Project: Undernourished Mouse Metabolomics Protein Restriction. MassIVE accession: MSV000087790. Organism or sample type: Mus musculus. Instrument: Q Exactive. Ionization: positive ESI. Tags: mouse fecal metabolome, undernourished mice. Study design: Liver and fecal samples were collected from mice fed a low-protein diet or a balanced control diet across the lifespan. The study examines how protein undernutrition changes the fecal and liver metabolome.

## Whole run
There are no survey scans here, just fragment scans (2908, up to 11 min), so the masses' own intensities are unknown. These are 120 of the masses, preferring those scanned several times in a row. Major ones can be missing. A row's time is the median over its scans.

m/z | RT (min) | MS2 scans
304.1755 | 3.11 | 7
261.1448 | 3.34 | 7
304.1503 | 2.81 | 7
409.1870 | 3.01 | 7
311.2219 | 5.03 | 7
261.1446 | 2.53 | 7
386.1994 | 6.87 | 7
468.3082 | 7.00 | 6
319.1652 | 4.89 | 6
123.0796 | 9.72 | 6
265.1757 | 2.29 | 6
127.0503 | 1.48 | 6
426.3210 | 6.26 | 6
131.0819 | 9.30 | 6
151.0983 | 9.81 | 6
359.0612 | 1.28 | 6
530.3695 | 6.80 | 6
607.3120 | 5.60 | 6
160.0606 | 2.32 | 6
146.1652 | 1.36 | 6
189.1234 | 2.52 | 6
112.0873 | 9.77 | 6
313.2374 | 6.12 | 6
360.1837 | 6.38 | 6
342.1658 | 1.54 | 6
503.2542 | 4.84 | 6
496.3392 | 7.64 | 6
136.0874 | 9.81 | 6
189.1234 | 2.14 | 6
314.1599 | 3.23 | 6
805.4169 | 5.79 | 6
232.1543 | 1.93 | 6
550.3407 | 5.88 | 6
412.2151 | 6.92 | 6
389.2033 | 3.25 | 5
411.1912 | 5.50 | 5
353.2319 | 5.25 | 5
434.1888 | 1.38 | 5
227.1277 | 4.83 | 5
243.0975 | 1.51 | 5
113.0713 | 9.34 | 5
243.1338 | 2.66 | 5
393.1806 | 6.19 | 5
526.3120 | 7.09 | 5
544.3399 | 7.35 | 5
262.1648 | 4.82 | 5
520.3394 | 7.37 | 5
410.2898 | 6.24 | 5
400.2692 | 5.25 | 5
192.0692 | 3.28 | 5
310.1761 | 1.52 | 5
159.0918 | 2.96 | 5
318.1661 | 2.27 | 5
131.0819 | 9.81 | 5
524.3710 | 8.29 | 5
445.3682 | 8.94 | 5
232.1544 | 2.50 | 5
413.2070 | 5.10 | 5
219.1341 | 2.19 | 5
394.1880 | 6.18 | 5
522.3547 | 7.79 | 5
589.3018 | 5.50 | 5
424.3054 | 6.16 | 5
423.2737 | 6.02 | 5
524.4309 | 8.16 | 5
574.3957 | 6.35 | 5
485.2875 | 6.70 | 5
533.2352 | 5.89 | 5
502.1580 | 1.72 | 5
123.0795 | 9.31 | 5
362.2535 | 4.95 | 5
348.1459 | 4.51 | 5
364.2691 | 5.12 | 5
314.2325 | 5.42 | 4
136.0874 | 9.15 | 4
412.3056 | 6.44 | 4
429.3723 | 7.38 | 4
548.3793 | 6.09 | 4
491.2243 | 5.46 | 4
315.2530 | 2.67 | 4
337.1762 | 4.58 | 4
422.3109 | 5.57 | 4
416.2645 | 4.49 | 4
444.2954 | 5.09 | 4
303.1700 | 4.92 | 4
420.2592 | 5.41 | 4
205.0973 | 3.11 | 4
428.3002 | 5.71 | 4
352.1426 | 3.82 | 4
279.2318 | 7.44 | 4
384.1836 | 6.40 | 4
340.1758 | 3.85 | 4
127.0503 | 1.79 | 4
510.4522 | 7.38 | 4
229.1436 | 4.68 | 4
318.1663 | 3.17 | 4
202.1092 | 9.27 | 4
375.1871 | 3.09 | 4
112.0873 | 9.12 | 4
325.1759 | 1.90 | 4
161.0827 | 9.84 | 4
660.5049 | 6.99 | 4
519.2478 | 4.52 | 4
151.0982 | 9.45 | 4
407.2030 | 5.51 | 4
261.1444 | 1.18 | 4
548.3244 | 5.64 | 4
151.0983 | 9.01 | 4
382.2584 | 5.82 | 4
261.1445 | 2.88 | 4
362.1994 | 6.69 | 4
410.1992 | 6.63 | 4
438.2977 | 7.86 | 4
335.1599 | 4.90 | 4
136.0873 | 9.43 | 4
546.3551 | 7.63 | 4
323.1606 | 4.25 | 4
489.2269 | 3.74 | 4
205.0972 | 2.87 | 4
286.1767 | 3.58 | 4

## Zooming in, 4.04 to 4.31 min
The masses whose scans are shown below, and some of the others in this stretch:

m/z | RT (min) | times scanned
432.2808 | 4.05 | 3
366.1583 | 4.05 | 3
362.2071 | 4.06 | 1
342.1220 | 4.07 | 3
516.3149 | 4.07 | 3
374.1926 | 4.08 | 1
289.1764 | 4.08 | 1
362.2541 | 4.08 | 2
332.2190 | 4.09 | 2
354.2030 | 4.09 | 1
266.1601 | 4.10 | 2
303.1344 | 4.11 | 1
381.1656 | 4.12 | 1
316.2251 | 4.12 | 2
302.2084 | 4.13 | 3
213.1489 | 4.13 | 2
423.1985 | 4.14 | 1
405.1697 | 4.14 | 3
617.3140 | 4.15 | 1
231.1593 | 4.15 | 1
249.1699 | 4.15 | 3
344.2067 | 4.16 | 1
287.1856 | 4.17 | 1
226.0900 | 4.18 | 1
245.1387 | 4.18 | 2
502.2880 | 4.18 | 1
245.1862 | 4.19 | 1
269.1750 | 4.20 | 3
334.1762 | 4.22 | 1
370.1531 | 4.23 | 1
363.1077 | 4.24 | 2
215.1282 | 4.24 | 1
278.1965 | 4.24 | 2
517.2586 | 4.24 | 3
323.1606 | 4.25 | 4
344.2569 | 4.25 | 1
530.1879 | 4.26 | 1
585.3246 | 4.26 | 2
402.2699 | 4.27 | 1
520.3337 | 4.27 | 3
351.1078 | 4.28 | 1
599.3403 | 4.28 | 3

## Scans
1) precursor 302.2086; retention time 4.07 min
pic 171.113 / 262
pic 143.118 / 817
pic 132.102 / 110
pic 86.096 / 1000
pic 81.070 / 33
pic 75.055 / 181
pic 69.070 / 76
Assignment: Ion C14H28N3O4+, likely [M+H]+ of C14H27N3O4; structure open. Estimated probability 0.99.
Peak formulas, by exact mass:
- 69.070: C5H9+
- 75.055: C2H7N2O+
- 86.096: C5H12N+
- 132.102: C6H14NO2+
- 143.118: C7H15N2O+
- 171.113: C8H15N2O2+
Candidates for C14H27N3O4 [M+H]+, with the chance of each:
- Gly-Ile-Ile, CCC(C)C(NC(=O)C(NC(=O)CN)C(C)CC)C(=O)O (17%)
- Gly-Leu-Ile, CCC(C)C(NC(=O)C(CC(C)C)NC(=O)CN)C(=O)O (5%)
- Gly-Ile-Leu, CCC(C)C(NC(=O)CN)C(=O)NC(CC(C)C)C(=O)O (4%)
- none of these (74%)

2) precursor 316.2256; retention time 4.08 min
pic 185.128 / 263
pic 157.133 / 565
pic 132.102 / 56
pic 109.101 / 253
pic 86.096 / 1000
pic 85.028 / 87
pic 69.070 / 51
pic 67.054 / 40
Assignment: Small ions: 132.102 C6H14NO2+, 109.101 C8H13+, 86.096 C5H12N+, 85.028 C4H5O2+, 69.070 C5H9+. Possible markers: 86.096 (leucine or isoleucine immonium).

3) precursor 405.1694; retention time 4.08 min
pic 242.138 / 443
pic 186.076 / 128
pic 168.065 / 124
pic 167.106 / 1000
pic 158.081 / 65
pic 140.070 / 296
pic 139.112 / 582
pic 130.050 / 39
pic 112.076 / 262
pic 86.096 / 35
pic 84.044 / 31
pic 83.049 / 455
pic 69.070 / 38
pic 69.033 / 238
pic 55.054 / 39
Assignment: Tentative formulas, best first: C17H29N2O7S+ 0.58. If C17H29N2O7S+: peaks explained: 242.138 C12H20NO4+, 186.076 C8H12NO4+, 168.065 C8H10NO3+, 167.106 C10H15O2+, 158.081 C7H12NO3+, 140.070 C7H10NO2+, 139.112 C9H15O+, 112.076 C6H10NO+, 83.049 C5H7O+, 69.033 C4H5O+.

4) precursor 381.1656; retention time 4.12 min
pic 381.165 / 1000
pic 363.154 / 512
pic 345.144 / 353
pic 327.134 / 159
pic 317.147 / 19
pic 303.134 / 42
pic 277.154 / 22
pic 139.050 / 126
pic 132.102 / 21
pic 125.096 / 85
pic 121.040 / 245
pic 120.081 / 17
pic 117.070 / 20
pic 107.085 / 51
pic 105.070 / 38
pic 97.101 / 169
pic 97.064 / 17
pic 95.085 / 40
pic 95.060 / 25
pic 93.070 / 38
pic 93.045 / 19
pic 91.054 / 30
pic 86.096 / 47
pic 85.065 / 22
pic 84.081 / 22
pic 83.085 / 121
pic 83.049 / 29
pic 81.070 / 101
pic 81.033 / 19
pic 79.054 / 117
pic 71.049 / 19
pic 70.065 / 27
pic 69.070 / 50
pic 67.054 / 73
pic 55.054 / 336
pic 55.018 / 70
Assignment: Tentative composition C18H25N2O7+. A better scan would help confirm this. Estimated probability 0.78.
Peak formulas, by exact mass:
- 55.018: C3H3O+
- 55.054: C4H7+
- 67.054: C5H7+
- 69.070: C5H9+
- 70.065: C4H8N+
- 79.054: C6H7+
- 81.070: C6H9+
- 83.049: C5H7O+
- 83.085: C6H11+
- 84.081: C5H10N+
- 85.065: C5H9O+
- 86.096: C5H12N+
- 91.054: C7H7+
- 93.070: C7H9+
- 95.060: C5H7N2+
- 95.085: C7H11+
- 97.101: C7H13+
- 105.070: C8H9+
- 107.085: C8H11+
- 121.040: C6H5N2O+
- 125.096: C8H13O+
- 132.102: C6H14NO2+
- 139.050: C6H7N2O2+
- 277.154: C15H21N2O3+
- 303.134: C16H19N2O4+
- 327.134: C18H19N2O4+
- 345.144: C18H21N2O5+
- 363.154: C18H23N2O6+
- 381.165: C18H25N2O7+ (precursor)

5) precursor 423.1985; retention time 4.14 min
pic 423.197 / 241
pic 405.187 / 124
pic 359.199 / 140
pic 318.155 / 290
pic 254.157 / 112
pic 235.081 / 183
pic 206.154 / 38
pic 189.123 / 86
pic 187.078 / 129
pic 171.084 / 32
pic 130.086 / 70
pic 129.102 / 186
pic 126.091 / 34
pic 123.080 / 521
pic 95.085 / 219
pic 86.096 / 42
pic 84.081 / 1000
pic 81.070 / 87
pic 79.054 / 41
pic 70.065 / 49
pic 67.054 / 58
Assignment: Ion C18H35N2O5S2+, likely [M+H]+ of C18H34N2O5S2; structure open. Estimated probability 0.81. Likely class: Carboxylic acids and derivatives.
Peak formulas, by exact mass:
- 67.054: C5H7+
- 70.065: C4H8N+
- 79.054: C6H7+
- 81.070: C6H9+
- 84.081: C5H10N+
- 86.096: C5H12N+
- 95.085: C7H11+
- 123.080: C8H11O+
- 129.102: C6H13N2O+
- 130.086: C6H12NO2+
- 187.078: C9H15O2S+
- 189.123: C8H17N2O3+
- 235.081: C10H19O2S2+
- 254.157: C14H24NOS+
- 318.155: C15H28NO2S2+
- 359.199: C17H31N2O4S+
- 405.187: C18H33N2O4S2+
- 423.197: C18H35N2O5S2+ (precursor)

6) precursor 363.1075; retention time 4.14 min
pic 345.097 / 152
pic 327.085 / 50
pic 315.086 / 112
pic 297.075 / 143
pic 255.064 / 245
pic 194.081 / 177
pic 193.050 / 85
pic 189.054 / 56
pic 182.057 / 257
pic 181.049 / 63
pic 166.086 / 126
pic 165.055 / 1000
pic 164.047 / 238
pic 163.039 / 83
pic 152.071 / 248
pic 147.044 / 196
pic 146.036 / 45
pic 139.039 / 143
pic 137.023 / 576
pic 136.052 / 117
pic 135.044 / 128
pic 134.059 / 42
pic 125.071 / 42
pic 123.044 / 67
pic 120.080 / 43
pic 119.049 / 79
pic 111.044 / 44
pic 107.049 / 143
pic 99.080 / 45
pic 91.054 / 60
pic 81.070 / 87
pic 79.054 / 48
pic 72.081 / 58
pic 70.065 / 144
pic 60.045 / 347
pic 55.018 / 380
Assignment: Mass differences fit H2O to 345.097. Small ions: 152.071 C8H10NO2+, 139.039 C7H7O3+, 123.044 C7H7O2+, 107.049 C7H7O+, 91.054 C7H7+, 81.070 C6H9+, 72.081 C4H10N+, 70.065 C4H8N+, 60.045 C2H6NO+, 55.018 C3H3O+.

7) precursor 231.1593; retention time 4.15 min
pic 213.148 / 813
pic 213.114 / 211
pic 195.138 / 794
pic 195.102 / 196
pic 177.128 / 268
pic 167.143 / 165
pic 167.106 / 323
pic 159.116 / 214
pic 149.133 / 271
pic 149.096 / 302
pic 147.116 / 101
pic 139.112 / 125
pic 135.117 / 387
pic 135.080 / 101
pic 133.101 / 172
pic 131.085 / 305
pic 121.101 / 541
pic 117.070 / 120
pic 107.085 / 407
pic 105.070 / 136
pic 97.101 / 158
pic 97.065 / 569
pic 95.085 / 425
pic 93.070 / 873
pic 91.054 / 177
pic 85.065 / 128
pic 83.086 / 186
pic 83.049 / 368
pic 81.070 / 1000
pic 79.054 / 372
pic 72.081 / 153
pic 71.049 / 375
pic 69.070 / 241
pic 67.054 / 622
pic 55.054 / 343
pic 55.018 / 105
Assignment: Ion C12H23O4+, likely [M+H]+ of C12H22O4; structure open. Estimated probability 0.85.
Peak formulas, by exact mass:
- 55.018: C3H3O+
- 55.054: C4H7+
- 67.054: C5H7+
- 69.070: C5H9+
- 71.049: C4H7O+
- 79.054: C6H7+
- 81.070: C6H9+
- 83.049: C5H7O+
- 83.086: C6H11+
- 85.065: C5H9O+
- 91.054: C7H7+
- 93.070: C7H9+
- 95.085: C7H11+
- 97.065: C6H9O+
- 97.101: C7H13+
- 105.070: C8H9+
- 107.085: C8H11+
- 117.070: C9H9+
- 121.101: C9H13+
- 131.085: C10H11+
- 133.101: C10H13+
- 135.080: C9H11O+
- 135.117: C10H15+
- 139.112: C9H15O+
- 147.116: C11H15+
- 149.096: C10H13O+
- 149.133: C11H17+
- 159.116: C12H15+
- 167.106: C10H15O2+
- 167.143: C11H19O+
- 177.128: C12H17O+
- 195.138: C12H19O2+
- 213.148: C12H21O3+
Candidates for C12H22O4 [M+H]+, with the chance of each:
- Dodecanedioic acid, O=C(O)CCCCCCCCCCC(=O)O (26%)
- none of these (74%)

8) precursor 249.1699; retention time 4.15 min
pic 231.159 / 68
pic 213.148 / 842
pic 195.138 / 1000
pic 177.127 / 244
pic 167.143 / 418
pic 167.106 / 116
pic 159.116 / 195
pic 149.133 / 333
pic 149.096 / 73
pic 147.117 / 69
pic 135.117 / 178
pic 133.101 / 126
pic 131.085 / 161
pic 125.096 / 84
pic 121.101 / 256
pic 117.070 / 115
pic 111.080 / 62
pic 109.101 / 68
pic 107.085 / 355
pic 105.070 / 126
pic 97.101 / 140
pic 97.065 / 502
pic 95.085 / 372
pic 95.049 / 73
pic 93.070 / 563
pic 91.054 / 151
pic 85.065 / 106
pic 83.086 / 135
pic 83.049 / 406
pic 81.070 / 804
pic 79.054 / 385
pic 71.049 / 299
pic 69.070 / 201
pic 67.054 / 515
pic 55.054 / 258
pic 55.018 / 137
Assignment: Ion C12H25O5+, likely [M+H]+ of C12H24O5; structure open. Estimated probability 1.00.
Peak formulas, by exact mass:
- 55.018: C3H3O+
- 55.054: C4H7+
- 67.054: C5H7+
- 69.070: C5H9+
- 71.049: C4H7O+
- 79.054: C6H7+
- 81.070: C6H9+
- 83.049: C5H7O+
- 83.086: C6H11+
- 85.065: C5H9O+
- 91.054: C7H7+
- 93.070: C7H9+
- 95.049: C6H7O+
- 95.085: C7H11+
- 97.065: C6H9O+
- 97.101: C7H13+
- 105.070: C8H9+
- 107.085: C8H11+
- 109.101: C8H13+
- 111.080: C7H11O+
- 117.070: C9H9+
- 121.101: C9H13+
- 125.096: C8H13O+
- 131.085: C10H11+
- 133.101: C10H13+
- 135.117: C10H15+
- 147.117: C11H15+
- 149.096: C10H13O+
- 149.133: C11H17+
- 159.116: C12H15+
- 167.106: C10H15O2+
- 167.143: C11H19O+
- 177.127: C12H17O+
- 195.138: C12H19O2+
- 213.148: C12H21O3+
- 231.159: C12H23O4+
Candidates for C12H24O5 [M+H]+, with the chance of each:
- O=C(O)CCCCCCCCC(O)C(O)CO (in silico) (9%)
- O=C(O)CCCCCCCC(O)C(O)CCO (in silico) (3%)
- none of these (88%)

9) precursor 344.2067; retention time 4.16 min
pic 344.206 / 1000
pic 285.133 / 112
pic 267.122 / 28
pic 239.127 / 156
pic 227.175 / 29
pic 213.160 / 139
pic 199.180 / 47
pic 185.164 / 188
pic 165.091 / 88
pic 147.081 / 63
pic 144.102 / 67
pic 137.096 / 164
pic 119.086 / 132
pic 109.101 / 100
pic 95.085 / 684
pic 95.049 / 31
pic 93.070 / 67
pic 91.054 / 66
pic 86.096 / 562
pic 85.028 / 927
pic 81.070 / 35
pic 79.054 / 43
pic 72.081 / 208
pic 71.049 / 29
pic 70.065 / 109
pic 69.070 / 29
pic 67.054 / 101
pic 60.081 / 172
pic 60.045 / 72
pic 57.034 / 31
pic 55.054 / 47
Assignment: CAR 10:2;O2, C17H29NO6, [M+H]+; acylcarnitine by its class-specific fragments. Only the carbons, unsaturation and extra oxygens of the chain are known.
Peak formulas, by exact mass:
- 55.054: C4H7+
- 60.045: C2H6NO+
- 60.081: C3H10N+
- 67.054: C5H7+
- 70.065: C4H8N+
- 72.081: C4H10N+
- 79.054: C6H7+
- 85.028: C4H5O2+
- 86.096: C5H12N+
- 91.054: C7H7+
- 93.070: C7H9+
- 95.085: C7H11+
- 109.101: C8H13+
- 119.086: C9H11+
- 137.096: C9H13O+
- 144.102: C7H14NO2+
- 147.081: C10H11O+
- 165.091: C10H13O2+
- 239.127: C13H19O4+
- 285.133: C14H21O6+
- 344.206: C17H30NO6+ (precursor)

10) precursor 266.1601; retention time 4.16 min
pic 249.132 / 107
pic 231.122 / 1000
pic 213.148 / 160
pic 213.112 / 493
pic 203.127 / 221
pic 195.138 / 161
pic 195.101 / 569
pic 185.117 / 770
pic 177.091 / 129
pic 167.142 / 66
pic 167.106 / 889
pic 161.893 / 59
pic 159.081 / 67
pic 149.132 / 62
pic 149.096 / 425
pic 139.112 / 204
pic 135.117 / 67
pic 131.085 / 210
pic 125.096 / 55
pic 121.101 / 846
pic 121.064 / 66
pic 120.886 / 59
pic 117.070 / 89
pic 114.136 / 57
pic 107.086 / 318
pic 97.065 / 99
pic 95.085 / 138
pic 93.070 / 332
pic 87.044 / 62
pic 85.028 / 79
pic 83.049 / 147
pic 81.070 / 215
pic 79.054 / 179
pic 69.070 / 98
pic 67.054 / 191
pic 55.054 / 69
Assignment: Tentatively 2,3-dihydroxyundecanedioic acid, O=C(O)CCCCCCCC(O)C(O)C(=O)O or a related isomer (C11H20O6, [M+NH4]+). Estimated probability 0.51.
Peak formulas, by exact mass:
- 55.054: C4H7+
- 67.054: C5H7+
- 69.070: C5H9+
- 79.054: C6H7+
- 81.070: C6H9+
- 83.049: C5H7O+
- 85.028: C4H5O2+
- 87.044: C4H7O2+
- 93.070: C7H9+
- 95.085: C7H11+
- 97.065: C6H9O+
- 107.086: C8H11+
- 117.070: C9H9+
- 121.064: C8H9O+
- 121.101: C9H13+
- 125.096: C8H13O+
- 131.085: C10H11+
- 135.117: C10H15+
- 139.112: C9H15O+
- 149.096: C10H13O+
- 167.106: C10H15O2+
- 177.091: C11H13O2+
- 185.117: C10H17O3+
- 195.101: C11H15O3+
- 203.127: C10H19O4+
- 213.112: C11H17O4+
- 231.122: C11H19O5+
- 249.132: C11H21O6+
Candidates for C11H20O6 [M+NH4]+, with the chance of each:
- 2,3-dihydroxyundecanedioic acid, O=C(O)CCCCCCCC(O)C(O)C(=O)O (24%)
- none of these (76%)

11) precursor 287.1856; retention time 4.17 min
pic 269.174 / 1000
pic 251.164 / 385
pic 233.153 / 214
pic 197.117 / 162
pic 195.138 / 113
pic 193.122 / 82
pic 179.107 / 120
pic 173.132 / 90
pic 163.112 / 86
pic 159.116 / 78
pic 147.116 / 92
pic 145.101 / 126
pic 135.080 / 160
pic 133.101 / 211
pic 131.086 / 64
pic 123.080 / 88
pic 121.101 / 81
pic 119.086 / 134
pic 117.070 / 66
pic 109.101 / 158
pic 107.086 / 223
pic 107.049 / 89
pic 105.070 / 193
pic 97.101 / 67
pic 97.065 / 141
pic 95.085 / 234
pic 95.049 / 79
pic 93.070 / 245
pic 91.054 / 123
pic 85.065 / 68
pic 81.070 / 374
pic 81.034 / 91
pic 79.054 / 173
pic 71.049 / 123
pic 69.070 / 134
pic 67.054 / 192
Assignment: Ion C15H27O5+, likely [M+H]+ of C15H26O5; structure open. Estimated probability 0.89.
Peak formulas, by exact mass:
- 67.054: C5H7+
- 69.070: C5H9+
- 71.049: C4H7O+
- 79.054: C6H7+
- 81.034: C5H5O+
- 81.070: C6H9+
- 85.065: C5H9O+
- 91.054: C7H7+
- 93.070: C7H9+
- 95.049: C6H7O+
- 95.085: C7H11+
- 97.065: C6H9O+
- 97.101: C7H13+
- 105.070: C8H9+
- 107.049: C7H7O+
- 107.086: C8H11+
- 109.101: C8H13+
- 117.070: C9H9+
- 119.086: C9H11+
- 121.101: C9H13+
- 123.080: C8H11O+
- 131.086: C10H11+
- 133.101: C10H13+
- 135.080: C9H11O+
- 145.101: C11H13+
- 147.116: C11H15+
- 159.116: C12H15+
- 173.132: C13H17+
- 193.122: C12H17O2+
- 195.138: C12H19O2+
- 197.117: C11H17O3+
- 233.153: C15H21O2+
- 251.164: C15H23O3+
- 269.174: C15H25O4+

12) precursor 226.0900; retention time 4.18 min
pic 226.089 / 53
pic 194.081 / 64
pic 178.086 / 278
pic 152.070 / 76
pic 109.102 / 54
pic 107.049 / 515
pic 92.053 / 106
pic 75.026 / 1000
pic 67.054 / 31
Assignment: Ion C11H16NO2S+, likely [M+H]+ of C11H15NO2S; structure open. Estimated probability 0.97.
Peak formulas, by exact mass:
- 75.026: C3H7S+
- 92.053: C3H10NS+
- 107.049: C7H7O+
- 109.102: C8H13+
- 152.070: C8H10NO2+
- 178.086: C10H12NO2+
- 226.089: C11H16NO2S+ (precursor)
Candidates for C11H15NO2S [M+H]+, with the chance of each:
- CSCCNC(=O)Cc1ccc(O)cc1 (in silico) (22%)
- none of these (78%)

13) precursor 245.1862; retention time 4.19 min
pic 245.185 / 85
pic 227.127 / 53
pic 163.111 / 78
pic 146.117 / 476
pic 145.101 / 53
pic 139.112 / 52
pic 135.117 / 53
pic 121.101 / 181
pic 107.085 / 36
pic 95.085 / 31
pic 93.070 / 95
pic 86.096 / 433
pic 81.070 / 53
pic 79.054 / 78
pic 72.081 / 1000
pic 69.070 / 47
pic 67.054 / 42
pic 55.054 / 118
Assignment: Ion C12H25N2O3+, likely [M+H]+ of C12H24N2O3; structure open. Estimated probability 0.99. Likely class: Carboxylic acids and derivatives.
Peak formulas, by exact mass:
- 55.054: C4H7+
- 67.054: C5H7+
- 69.070: C5H9+
- 72.081: C4H10N+
- 79.054: C6H7+
- 81.070: C6H9+
- 86.096: C5H12N+
- 93.070: C7H9+
- 121.101: C9H13+
- 135.117: C10H15+
- 139.112: C9H15O+
- 145.101: C11H13+
- 146.117: C7H16NO2+
- 163.111: C11H15O+
- 245.185: C12H25N2O3+ (precursor)

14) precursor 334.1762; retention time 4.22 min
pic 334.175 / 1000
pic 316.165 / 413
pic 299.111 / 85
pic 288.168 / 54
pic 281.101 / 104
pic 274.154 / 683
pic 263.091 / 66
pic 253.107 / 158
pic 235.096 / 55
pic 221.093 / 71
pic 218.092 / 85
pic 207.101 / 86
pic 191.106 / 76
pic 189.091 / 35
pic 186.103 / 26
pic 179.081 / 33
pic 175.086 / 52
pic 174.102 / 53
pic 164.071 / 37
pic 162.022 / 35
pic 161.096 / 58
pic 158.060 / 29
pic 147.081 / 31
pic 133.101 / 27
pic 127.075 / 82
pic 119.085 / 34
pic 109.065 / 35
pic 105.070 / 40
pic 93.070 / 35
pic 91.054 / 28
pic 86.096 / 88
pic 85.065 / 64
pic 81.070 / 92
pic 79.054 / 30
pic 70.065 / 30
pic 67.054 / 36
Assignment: Ion C17H24N3O4+, likely [M+H]+ of C17H23N3O4; structure open. Estimated probability 0.78.
Peak formulas, by exact mass:
- 67.054: C5H7+
- 70.065: C4H8N+
- 79.054: C6H7+
- 81.070: C6H9+
- 85.065: C5H9O+
- 86.096: C5H12N+
- 91.054: C7H7+
- 93.070: C7H9+
- 105.070: C8H9+
- 109.065: C7H9O+
- 119.085: C9H11+
- 127.075: C7H11O2+
- 147.081: C10H11O+
- 158.060: C10H8NO+
- 161.096: C11H13O+
- 164.071: C9H10NO2+
- 174.102: C10H12N3+
- 175.086: C10H11N2O+
- 179.081: C9H11N2O2+
- 189.091: C12H13O2+
- 191.106: C12H15O2+
- 207.101: C12H15O3+
- 218.092: C11H12N3O2+
- 235.096: C13H15O4+
- 274.154: C15H20N3O2+
- 316.165: C17H22N3O3+
- 334.175: C17H24N3O4+ (precursor)

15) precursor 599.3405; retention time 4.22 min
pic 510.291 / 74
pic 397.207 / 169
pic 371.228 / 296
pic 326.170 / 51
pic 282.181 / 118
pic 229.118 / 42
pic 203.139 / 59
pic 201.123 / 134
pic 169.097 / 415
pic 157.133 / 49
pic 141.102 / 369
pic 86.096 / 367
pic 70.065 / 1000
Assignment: Ion C27H47N6O9+, likely [M+H]+ of C27H46N6O9; structure open. Estimated probability 0.99. Likely class: Polypeptides.
Peak formulas, by exact mass:
- 70.065: C4H8N+
- 86.096: C5H12N+
- 141.102: C7H13N2O+
- 157.133: C8H17N2O+
- 169.097: C8H13N2O2+
- 201.123: C9H17N2O3+
- 203.139: C9H19N2O3+
- 229.118: C10H17N2O4+
- 282.181: C14H24N3O3+
- 326.170: C15H24N3O5+
- 397.207: C18H29N4O6+
- 510.291: C24H40N5O7+

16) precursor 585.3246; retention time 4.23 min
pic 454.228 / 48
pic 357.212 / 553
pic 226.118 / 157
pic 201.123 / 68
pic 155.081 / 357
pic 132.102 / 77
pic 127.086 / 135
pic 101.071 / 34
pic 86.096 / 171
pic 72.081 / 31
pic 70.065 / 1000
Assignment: Ion C26H45N6O9+, likely [M+H]+ of C26H44N6O9; structure open. Estimated probability 0.91. Likely class: Polypeptides.
Peak formulas, by exact mass:
- 70.065: C4H8N+
- 86.096: C5H12N+
- 127.086: C6H11N2O+
- 132.102: C6H14NO2+
- 155.081: C7H11N2O2+
- 201.123: C9H17N2O3+
- 226.118: C10H16N3O3+
- 454.228: C20H32N5O7+

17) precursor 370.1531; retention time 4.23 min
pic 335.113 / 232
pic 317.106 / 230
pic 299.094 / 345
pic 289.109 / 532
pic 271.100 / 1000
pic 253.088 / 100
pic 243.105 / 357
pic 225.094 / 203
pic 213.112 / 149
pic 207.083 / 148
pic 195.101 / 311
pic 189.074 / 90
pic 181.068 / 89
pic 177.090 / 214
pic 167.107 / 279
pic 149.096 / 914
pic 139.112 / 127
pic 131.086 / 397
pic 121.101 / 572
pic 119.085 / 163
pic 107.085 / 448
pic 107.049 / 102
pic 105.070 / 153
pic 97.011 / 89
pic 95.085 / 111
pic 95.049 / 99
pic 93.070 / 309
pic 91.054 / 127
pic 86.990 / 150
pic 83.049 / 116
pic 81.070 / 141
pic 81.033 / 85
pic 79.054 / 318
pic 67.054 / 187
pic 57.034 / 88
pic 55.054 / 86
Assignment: Tentative formulas, best first: C14H28NO8S+ 0.25. Small ions: 149.096 C10H13O+, 139.112 C9H15O+, 131.086 C10H11+, 121.101 C9H13+, 119.085 C9H11+, 107.085 C8H11+, 107.049 C7H7O+, 105.070 C8H9+, 95.085 C7H11+, 95.049 C6H7O+, 93.070 C7H9+, 91.054 C7H7+, 83.049 C5H7O+, 81.070 C6H9+, 81.033 C5H5O+, 79.054 C6H7+, 67.054 C5H7+, 57.034 C3H5O+, 55.054 C4H7+.

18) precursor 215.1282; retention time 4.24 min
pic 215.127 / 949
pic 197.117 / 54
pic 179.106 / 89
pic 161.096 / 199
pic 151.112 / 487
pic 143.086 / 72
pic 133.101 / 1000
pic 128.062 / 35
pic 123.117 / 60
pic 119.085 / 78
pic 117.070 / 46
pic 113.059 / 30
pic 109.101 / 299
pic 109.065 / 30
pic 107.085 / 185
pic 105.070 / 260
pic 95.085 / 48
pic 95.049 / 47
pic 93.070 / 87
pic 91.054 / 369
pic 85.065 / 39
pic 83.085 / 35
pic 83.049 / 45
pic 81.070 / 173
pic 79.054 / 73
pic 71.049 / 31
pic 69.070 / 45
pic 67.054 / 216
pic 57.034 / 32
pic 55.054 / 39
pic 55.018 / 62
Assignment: Formula C11H18O4, ion [M+H]+. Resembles 2-Undecenedioic acid (O=C(O)C=CCCCCCCCC(=O)O) but not peak for peak; possibly an isomer. In shorthand, FA 11:2;O2. Compound class: Lipids and lipid-like molecules > Fatty Acyls.
Peak formulas, by exact mass:
- 79.054: C6H7+
- 81.070: C6H9+
- 83.049: C5H7O+
- 85.065: C5H9O+
- 91.054: C7H7+
- 93.070: C7H9+
- 95.049: C6H7O+
- 105.070: C8H9+
- 107.085: C8H11+
- 109.065: C7H9O+
- 109.101: C8H13+
- 113.059: C6H9O2+
- 123.117: C9H15+
- 133.101: C10H13+
- 151.112: C10H15O+
- 215.127: C11H19O4+ (precursor)

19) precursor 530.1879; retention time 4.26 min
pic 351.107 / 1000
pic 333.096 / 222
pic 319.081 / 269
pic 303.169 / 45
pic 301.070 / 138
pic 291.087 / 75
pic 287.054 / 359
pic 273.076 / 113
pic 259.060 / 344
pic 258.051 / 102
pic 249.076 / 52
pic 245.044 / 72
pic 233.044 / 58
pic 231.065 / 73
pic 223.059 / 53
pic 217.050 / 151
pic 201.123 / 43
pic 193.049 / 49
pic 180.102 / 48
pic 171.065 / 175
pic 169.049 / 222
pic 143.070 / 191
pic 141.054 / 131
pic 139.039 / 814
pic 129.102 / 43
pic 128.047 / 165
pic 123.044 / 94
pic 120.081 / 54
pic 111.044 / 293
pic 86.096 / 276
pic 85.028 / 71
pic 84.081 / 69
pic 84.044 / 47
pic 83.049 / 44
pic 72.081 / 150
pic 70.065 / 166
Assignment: Tentative formulas, best first: C23H32NO13+ 0.70. If C23H32NO13+: assigned product ions: 351.107 C17H19O8+, 333.096 C17H17O7+, 319.081 C16H15O7+, 291.087 C15H15O6+, 287.054 C15H11O6+, 273.076 C15H13O5+, 259.060 C14H11O5+, 249.076 C13H13O5+, 245.044 C13H9O5+, 233.044 C12H9O5+, 231.065 C13H11O4+, 223.059 C11H11O5+, 217.050 C12H9O4+, 193.049 C10H9O4+, 180.102 C10H14NO2+, 171.065 C8H11O4+, 169.049 C8H9O4+, 143.070 C7H11O3+, 141.054 C7H9O3+, 139.039 C7H7O3+, 123.044 C7H7O2+, 111.044 C6H7O2+, 85.028 C4H5O2+, 83.049 C5H7O+.

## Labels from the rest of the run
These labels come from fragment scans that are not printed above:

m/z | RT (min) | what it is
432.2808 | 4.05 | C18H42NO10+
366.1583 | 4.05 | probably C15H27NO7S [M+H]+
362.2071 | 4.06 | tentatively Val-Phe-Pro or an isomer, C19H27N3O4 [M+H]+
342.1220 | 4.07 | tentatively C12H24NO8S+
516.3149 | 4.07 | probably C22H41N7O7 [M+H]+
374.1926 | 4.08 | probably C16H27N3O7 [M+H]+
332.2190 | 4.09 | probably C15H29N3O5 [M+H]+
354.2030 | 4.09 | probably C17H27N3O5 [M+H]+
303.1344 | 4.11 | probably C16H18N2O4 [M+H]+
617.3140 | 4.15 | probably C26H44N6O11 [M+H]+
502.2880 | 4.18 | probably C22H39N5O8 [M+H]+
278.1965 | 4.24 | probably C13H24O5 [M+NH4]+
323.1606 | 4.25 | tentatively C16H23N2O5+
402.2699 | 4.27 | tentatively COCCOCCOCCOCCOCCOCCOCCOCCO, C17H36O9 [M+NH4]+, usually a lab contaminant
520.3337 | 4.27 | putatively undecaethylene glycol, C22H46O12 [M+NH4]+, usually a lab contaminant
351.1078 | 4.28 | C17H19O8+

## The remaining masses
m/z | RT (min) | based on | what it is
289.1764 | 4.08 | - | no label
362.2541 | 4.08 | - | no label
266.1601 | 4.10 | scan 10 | tentatively 2,3-dihydroxyundecanedioic acid or an isomer, C11H20O6 [M+NH4]+
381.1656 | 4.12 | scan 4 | tentatively C18H25N2O7+
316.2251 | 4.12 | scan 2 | no label
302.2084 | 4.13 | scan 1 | probably C14H27N3O4 [M+H]+
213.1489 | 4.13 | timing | probably [M+H-2H2O]+ of the molecule that gives 249.1699 (C12H24O5)
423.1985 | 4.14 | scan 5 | probably C18H34N2O5S2 [M+H]+
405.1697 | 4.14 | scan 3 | no label
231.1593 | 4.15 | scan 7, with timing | probably [M+H-H2O]+ of the molecule that gives 249.1699 (C12H24O5)
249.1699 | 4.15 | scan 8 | probably C12H24O5 [M+H]+
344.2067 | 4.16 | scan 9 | CAR 10:2;O2, C17H29NO6 [M+H]+
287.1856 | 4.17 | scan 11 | probably C15H26O5 [M+H]+
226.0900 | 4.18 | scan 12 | probably C11H15NO2S [M+H]+
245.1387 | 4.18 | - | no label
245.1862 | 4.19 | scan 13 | probably C12H24N2O3 [M+H]+
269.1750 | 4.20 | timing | probably [M+H-H2O]+ of the molecule that gives 287.1856 (C15H26O5)
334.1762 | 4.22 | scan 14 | probably C17H23N3O4 [M+H]+
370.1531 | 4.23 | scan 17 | no label
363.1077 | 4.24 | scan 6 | no label
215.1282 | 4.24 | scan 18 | tentatively 2-Undecenedioic acid or an isomer, C11H18O4 [M+H]+
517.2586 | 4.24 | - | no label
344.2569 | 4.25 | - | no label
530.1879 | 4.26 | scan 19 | no label
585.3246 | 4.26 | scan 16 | probably C26H44N6O9 [M+H]+
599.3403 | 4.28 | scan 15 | probably C27H46N6O9 [M+H]+

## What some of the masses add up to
- At 4.15 min, 3 masses probably come from one molecule, C12H24O5: 249.1699 [M+H]+, 231.1593 [M+H-H2O]+ and 213.1489 [M+H-2H2O]+.
- At 4.17 min, 2 masses probably come from one molecule, C15H26O5: 287.1856 [M+H]+ and 269.1750 [M+H-H2O]+.